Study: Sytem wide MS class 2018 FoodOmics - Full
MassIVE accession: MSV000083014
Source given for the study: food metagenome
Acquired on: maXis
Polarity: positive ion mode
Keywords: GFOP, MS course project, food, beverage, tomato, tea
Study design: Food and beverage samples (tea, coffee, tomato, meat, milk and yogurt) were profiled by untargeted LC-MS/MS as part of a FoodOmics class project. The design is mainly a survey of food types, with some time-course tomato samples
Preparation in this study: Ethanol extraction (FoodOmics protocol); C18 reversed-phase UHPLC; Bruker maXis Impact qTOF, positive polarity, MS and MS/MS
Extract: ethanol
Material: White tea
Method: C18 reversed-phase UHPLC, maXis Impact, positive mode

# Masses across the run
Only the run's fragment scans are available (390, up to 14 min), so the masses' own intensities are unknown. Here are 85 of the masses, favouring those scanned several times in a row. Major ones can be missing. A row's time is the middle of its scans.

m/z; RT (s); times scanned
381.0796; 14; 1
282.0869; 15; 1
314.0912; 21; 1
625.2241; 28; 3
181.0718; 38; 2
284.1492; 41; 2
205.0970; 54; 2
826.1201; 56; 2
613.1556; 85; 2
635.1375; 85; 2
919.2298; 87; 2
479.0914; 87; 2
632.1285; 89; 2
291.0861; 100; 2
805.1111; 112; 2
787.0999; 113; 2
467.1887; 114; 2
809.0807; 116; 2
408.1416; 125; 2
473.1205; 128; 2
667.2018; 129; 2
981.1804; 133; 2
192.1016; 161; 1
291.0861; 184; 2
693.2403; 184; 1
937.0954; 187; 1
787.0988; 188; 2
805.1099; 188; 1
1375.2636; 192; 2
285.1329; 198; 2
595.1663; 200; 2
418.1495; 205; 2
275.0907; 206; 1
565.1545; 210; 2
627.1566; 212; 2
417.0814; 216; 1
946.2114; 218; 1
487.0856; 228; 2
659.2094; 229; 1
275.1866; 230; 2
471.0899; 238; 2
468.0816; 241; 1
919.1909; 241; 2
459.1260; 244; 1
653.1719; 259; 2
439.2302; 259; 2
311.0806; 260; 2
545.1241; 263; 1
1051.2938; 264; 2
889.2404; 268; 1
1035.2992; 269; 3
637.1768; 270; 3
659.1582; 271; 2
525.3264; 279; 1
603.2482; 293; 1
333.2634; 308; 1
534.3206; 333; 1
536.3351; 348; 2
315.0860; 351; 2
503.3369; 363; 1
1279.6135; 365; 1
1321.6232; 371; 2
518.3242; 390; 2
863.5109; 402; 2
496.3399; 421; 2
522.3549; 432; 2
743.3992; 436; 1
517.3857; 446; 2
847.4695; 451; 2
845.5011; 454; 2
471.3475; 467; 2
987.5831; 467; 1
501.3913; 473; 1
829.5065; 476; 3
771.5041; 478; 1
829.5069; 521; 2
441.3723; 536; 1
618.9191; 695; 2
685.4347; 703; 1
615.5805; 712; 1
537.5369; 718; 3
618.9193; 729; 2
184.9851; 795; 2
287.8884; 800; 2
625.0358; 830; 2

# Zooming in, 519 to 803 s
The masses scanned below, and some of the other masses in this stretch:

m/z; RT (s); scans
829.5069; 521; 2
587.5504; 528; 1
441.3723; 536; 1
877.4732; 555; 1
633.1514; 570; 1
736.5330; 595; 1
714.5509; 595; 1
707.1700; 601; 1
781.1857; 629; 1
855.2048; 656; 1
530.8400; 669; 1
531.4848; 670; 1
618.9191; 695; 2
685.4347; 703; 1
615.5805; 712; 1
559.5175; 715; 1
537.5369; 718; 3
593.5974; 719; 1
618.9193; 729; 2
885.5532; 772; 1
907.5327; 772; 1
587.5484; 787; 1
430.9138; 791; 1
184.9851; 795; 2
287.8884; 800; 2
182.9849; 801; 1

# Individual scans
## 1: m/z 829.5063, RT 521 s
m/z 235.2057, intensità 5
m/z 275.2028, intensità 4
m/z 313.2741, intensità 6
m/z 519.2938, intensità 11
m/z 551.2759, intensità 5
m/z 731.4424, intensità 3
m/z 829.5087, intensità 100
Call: Fragments: 551.2759 C31H39N2O7+, 313.2741 C19H37O3+, 235.2057 C16H27O+. Tentatively Telithromycin, CCC1OC(=O)C(C)C(=O)C(C)C(OC2OC(C)CC(N(C)C)C2O)C(C)(OC)CC(C)C(=O)C(C)C2N(CCCCn3cnc(-c4cccnc4)c3)C(=O)OC12C (C43H65N5O10, [M+NH4]+).

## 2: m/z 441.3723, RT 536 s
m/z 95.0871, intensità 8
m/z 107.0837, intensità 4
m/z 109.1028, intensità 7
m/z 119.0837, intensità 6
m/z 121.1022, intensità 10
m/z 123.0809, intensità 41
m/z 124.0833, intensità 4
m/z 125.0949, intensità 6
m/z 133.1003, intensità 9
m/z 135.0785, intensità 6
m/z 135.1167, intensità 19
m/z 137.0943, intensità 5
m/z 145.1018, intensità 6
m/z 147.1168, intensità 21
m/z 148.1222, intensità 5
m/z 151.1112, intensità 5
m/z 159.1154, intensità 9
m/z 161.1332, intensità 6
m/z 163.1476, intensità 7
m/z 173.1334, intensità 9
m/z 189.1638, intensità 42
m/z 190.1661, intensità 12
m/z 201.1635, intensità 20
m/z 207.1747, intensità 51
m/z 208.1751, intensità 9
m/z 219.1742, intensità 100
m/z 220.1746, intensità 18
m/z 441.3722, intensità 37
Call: Peaks explained: 219.1742 C15H23O+, 207.1747 C14H23O+. Ion C30H49O2+, likely [M+H]+ of C30H48O2; structure open.

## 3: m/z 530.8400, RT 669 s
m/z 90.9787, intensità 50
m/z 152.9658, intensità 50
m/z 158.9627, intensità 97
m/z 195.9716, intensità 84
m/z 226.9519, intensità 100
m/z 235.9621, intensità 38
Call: Reads as salt cluster ion (C5H9O12Cl2Na7K+).

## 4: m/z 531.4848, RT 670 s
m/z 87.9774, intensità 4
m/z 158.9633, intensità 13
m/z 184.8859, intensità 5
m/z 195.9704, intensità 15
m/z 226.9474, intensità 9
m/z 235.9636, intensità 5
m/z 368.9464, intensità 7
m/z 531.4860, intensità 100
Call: Composition C32H64N2NaO2+; not identified further. Another ion of the same compound would help confirm this.

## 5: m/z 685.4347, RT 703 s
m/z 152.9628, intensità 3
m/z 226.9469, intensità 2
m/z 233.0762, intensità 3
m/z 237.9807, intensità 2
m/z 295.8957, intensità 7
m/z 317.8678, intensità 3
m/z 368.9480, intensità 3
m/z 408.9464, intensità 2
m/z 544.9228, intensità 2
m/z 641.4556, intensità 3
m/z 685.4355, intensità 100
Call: Composition C42H63NaO4P+; not identified further. Another ion of the same compound would help confirm this.

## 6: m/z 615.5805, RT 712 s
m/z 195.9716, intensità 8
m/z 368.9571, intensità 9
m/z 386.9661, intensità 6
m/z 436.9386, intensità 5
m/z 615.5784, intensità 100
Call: Likely inorganic or metal-containing ion.

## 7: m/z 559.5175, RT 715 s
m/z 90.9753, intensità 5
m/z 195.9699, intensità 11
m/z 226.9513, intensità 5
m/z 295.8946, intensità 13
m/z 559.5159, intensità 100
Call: Composition C34H68N2NaO2+; not identified further. Another ion of the same compound would help confirm this.

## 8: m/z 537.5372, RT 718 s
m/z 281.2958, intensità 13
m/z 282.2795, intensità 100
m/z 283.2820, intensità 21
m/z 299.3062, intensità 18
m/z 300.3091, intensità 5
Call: Assigned product ions: 299.3062 C18H39N2O+, 282.2795 C18H36NO+. [M+H]+ of C34H68N2O2; a weak lead is N-[2-(hexadecanoylamino)ethyl]hexadecanamide, CCCCCCCCCCCCCCCC(=O)NCCNC(=O)CCCCCCCCCCCCCCC or something close to it. Likely class: Fatty Acyls.

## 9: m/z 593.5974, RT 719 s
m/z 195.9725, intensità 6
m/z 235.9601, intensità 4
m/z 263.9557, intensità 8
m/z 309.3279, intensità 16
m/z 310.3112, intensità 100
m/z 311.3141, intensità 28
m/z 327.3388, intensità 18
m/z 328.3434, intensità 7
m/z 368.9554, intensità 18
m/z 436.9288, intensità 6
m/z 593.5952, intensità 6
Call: [M+H]+ of C38H76N2O2; probably CCCCCCCCCCCCCCCCCC(=O)NCCNC(=O)CCCCCCCCCCCCCCCCC or a near isomer. Likely class: Fatty Acyls.

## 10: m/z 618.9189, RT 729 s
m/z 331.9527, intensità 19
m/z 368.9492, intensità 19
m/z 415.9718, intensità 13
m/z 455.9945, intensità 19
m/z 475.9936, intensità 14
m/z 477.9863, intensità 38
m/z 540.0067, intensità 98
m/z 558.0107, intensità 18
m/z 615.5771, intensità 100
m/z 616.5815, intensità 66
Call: Likely inorganic or metal-containing ion. A better scan would help confirm this.

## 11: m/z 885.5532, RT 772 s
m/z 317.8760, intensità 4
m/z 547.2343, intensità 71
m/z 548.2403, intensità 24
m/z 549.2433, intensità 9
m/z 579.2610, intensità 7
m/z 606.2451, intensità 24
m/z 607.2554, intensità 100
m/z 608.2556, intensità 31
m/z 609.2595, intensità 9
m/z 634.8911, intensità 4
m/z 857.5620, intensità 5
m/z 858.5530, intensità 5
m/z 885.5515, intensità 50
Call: Fragments: 607.2554 C35H35N4O6+, 579.2610 C34H35N4O5+, 547.2343 C33H31N4O4+. Ion C55H73N4O6+, likely [M+H]+ of C55H72N4O6; structure open. Likely class: Tetrapyrroles and derivatives.

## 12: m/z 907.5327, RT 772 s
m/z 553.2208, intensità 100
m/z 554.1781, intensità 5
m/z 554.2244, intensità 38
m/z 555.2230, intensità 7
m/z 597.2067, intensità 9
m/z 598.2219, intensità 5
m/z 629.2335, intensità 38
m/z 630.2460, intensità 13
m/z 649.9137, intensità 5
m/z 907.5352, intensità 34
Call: Elutes with scan 11, and together they fit one molecule, C55H72N4O6, as [M+H]+ there and [M+Na]+ here. The ion is then C55H72N4NaO6+.
Possible structures for C55H72N4O6 [M+Na]+ (probability): Pheophytin-b, C=Cc1c(C)c2cc3nc(c4c5[nH]c(cc6nc(cc1[nH]2)C(C=O)=C6CC)c(C)c5C(=O)C4C(=O)OC)C(CCC(=O)OCC=C(C)CCCC(C)CCCC(C)CCCC(C)C)C3C, p=0.13; something else, p=0.87

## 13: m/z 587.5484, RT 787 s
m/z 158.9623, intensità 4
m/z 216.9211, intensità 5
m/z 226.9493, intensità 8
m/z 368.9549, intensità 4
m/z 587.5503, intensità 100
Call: Likely inorganic or metal-containing ion.

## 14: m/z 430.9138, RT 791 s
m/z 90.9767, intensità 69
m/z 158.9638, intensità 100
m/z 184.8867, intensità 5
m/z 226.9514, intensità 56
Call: Likely salt cluster ion.

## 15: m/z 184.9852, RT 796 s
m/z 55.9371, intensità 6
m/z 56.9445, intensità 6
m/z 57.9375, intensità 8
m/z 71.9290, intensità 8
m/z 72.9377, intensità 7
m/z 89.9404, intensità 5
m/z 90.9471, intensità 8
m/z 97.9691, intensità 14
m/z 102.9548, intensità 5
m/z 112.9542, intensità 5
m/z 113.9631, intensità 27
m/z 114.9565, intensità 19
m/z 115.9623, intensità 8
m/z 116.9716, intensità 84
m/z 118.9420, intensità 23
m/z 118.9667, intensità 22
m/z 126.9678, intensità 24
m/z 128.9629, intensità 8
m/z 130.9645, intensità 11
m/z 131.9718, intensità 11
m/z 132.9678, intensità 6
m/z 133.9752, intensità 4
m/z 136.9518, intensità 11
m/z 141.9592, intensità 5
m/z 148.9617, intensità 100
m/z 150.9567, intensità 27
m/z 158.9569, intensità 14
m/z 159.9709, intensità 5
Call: Likely inorganic or metal-containing ion.

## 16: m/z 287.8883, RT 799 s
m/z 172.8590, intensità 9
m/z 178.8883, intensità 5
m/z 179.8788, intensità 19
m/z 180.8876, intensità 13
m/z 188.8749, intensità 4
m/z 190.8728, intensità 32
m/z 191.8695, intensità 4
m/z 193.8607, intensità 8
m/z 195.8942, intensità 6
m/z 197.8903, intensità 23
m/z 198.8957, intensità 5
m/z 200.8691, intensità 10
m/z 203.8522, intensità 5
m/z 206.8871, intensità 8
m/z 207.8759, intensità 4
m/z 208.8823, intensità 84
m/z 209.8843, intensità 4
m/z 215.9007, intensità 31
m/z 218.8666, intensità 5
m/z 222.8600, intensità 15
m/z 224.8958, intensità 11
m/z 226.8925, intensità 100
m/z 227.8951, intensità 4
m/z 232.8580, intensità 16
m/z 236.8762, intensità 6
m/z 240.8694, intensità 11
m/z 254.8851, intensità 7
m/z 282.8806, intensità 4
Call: Likely inorganic or metal-containing ion.

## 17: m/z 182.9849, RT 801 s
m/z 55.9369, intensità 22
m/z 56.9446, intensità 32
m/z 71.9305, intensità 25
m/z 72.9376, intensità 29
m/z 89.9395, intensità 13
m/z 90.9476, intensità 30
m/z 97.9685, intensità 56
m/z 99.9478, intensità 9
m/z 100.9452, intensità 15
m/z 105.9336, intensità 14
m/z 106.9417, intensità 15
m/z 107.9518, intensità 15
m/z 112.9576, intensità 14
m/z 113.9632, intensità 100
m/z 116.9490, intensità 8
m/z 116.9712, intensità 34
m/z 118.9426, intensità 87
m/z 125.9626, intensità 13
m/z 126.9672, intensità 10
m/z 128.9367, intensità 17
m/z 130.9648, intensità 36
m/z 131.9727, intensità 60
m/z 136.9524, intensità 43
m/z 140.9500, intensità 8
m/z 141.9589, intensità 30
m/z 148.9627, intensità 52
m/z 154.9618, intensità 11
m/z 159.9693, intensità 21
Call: Likely inorganic or metal-containing ion.

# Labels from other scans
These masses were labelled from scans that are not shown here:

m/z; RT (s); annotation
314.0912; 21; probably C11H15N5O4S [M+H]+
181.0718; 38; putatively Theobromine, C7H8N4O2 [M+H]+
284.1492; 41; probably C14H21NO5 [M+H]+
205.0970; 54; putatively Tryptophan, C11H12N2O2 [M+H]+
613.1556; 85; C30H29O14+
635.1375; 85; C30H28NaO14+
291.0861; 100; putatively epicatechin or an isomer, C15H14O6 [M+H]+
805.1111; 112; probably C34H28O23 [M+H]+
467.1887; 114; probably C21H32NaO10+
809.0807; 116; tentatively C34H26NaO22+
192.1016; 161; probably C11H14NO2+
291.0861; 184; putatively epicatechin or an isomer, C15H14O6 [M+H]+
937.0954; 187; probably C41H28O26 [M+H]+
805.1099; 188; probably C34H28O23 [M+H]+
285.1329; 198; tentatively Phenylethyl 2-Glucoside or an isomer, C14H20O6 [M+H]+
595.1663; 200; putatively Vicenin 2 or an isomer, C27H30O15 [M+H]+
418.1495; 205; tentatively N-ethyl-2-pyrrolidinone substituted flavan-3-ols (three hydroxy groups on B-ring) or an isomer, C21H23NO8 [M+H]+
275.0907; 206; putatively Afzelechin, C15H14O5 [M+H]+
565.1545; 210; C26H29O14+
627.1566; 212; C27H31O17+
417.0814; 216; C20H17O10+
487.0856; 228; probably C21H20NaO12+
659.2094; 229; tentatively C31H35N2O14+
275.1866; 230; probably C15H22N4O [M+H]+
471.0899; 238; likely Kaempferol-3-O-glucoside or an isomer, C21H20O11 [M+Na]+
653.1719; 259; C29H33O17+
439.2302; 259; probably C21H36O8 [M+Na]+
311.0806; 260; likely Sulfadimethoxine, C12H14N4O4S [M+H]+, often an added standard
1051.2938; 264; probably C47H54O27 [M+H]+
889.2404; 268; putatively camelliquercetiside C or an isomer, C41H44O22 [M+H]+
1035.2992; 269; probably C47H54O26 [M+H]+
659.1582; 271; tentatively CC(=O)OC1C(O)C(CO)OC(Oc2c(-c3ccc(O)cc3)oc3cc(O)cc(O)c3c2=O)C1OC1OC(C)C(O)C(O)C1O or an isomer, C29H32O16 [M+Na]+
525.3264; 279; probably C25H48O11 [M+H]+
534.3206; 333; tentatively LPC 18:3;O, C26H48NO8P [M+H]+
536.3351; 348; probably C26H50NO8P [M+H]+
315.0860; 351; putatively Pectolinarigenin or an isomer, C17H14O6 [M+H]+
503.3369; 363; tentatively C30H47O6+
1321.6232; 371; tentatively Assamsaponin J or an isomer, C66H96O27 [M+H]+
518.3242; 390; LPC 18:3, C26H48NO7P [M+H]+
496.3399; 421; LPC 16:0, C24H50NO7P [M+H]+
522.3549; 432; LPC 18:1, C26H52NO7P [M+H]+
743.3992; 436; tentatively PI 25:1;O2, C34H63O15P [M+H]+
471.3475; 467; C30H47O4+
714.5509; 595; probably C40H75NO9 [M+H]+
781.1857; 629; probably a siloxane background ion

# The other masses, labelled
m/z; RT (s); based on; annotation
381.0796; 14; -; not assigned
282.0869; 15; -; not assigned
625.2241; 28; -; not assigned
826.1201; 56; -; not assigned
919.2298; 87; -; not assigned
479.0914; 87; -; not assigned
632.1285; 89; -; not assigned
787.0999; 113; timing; probably [M+H-H2O]+ of the molecule that gives 805.1111 (C34H28O23)
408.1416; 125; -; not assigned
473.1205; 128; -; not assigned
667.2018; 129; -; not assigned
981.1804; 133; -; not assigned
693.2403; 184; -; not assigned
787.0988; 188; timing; probably [M+H-H2O]+ of the molecule that gives 805.1099 (C34H28O23)
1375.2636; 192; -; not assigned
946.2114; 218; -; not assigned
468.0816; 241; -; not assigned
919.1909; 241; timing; probably [2M+Na]+ of the molecule that gives 471.0899 (likely Kaempferol-3-O-glucoside or an isomer)
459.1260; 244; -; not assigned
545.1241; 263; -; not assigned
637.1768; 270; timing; probably [M+H]+ of the molecule that gives 659.1582 (C29H32O16)
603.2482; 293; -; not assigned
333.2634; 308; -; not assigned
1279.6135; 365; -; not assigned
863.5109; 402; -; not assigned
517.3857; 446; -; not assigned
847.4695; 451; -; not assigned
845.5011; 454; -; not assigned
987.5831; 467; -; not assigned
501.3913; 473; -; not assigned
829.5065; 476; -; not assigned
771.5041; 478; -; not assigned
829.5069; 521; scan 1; tentatively Telithromycin, C43H65N5O10 [M+NH4]+
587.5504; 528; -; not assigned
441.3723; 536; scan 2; probably C30H48O2 [M+H]+
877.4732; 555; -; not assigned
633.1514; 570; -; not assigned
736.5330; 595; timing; probably [M+Na]+ of the molecule that gives 714.5509 (C40H75NO9)
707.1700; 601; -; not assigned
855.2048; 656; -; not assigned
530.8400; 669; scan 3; probably a salt cluster ion
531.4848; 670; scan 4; probably C32H64N2NaO2+
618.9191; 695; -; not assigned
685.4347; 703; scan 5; probably C42H63NaO4P+
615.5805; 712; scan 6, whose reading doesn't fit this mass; not assigned
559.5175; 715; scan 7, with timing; probably [M+Na]+ of the molecule that gives 537.5369 (tentatively N-[2-(hexadecanoylamino)ethyl]hexadecanamide or an isomer), usually a lab contaminant
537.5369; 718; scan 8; tentatively N-[2-(hexadecanoylamino)ethyl]hexadecanamide or an isomer, C34H68N2O2 [M+H]+, usually a lab contaminant
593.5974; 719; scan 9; likely CCCCCCCCCCCCCCCCCC(=O)NCCNC(=O)CCCCCCCCCCCCCCCCC or an isomer, C38H76N2O2 [M+H]+, usually a lab contaminant
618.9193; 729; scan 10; probably an inorganic or metal-containing ion
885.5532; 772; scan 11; probably C55H72N4O6 [M+H]+
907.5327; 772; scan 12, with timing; probably [M+Na]+ of the molecule that gives 885.5532 (C55H72N4O6)
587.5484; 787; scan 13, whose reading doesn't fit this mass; not assigned
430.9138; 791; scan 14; probably a salt cluster ion
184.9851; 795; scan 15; probably an inorganic or metal-containing ion
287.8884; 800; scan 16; probably an inorganic or metal-containing ion
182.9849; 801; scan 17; probably an inorganic or metal-containing ion
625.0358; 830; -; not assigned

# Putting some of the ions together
- At 112 s, 2 masses probably come from one molecule, C34H28O23: 805.1111 [M+H]+ and 787.0999 [M+H-H2O]+.
- At 188 s, 2 masses probably come from one molecule, C34H28O23: 805.1099 [M+H]+ and 787.0988 [M+H-H2O]+.
- At 238 s, 2 masses probably come from one molecule, likely Kaempferol-3-O-glucoside or an isomer (C21H20O11): 471.0899 [M+Na]+ and 919.1909 [2M+Na]+.
- At 271 s, 2 masses probably come from one molecule, tentatively CC(=O)OC1C(O)C(CO)OC(Oc2c(-c3ccc(O)cc3)oc3cc(O)cc(O)c3c2=O)C1OC1OC(C)C(O)C(O)C1O or an isomer (C29H32O16): 659.1582 [M+Na]+ and 637.1768 [M+H]+.
- At 595 s, 2 masses probably come from one molecule, C40H75NO9: 714.5509 [M+H]+ and 736.5330 [M+Na]+.
- At 718 s, 2 masses probably come from one molecule, tentatively N-[2-(hexadecanoylamino)ethyl]hexadecanamide or an isomer (C34H68N2O2), usually a lab contaminant: 537.5369 [M+H]+ and 559.5175 [M+Na]+.
- At 772 s, 2 masses probably come from one molecule, C55H72N4O6: 885.5532 [M+H]+ and 907.5327 [M+Na]+.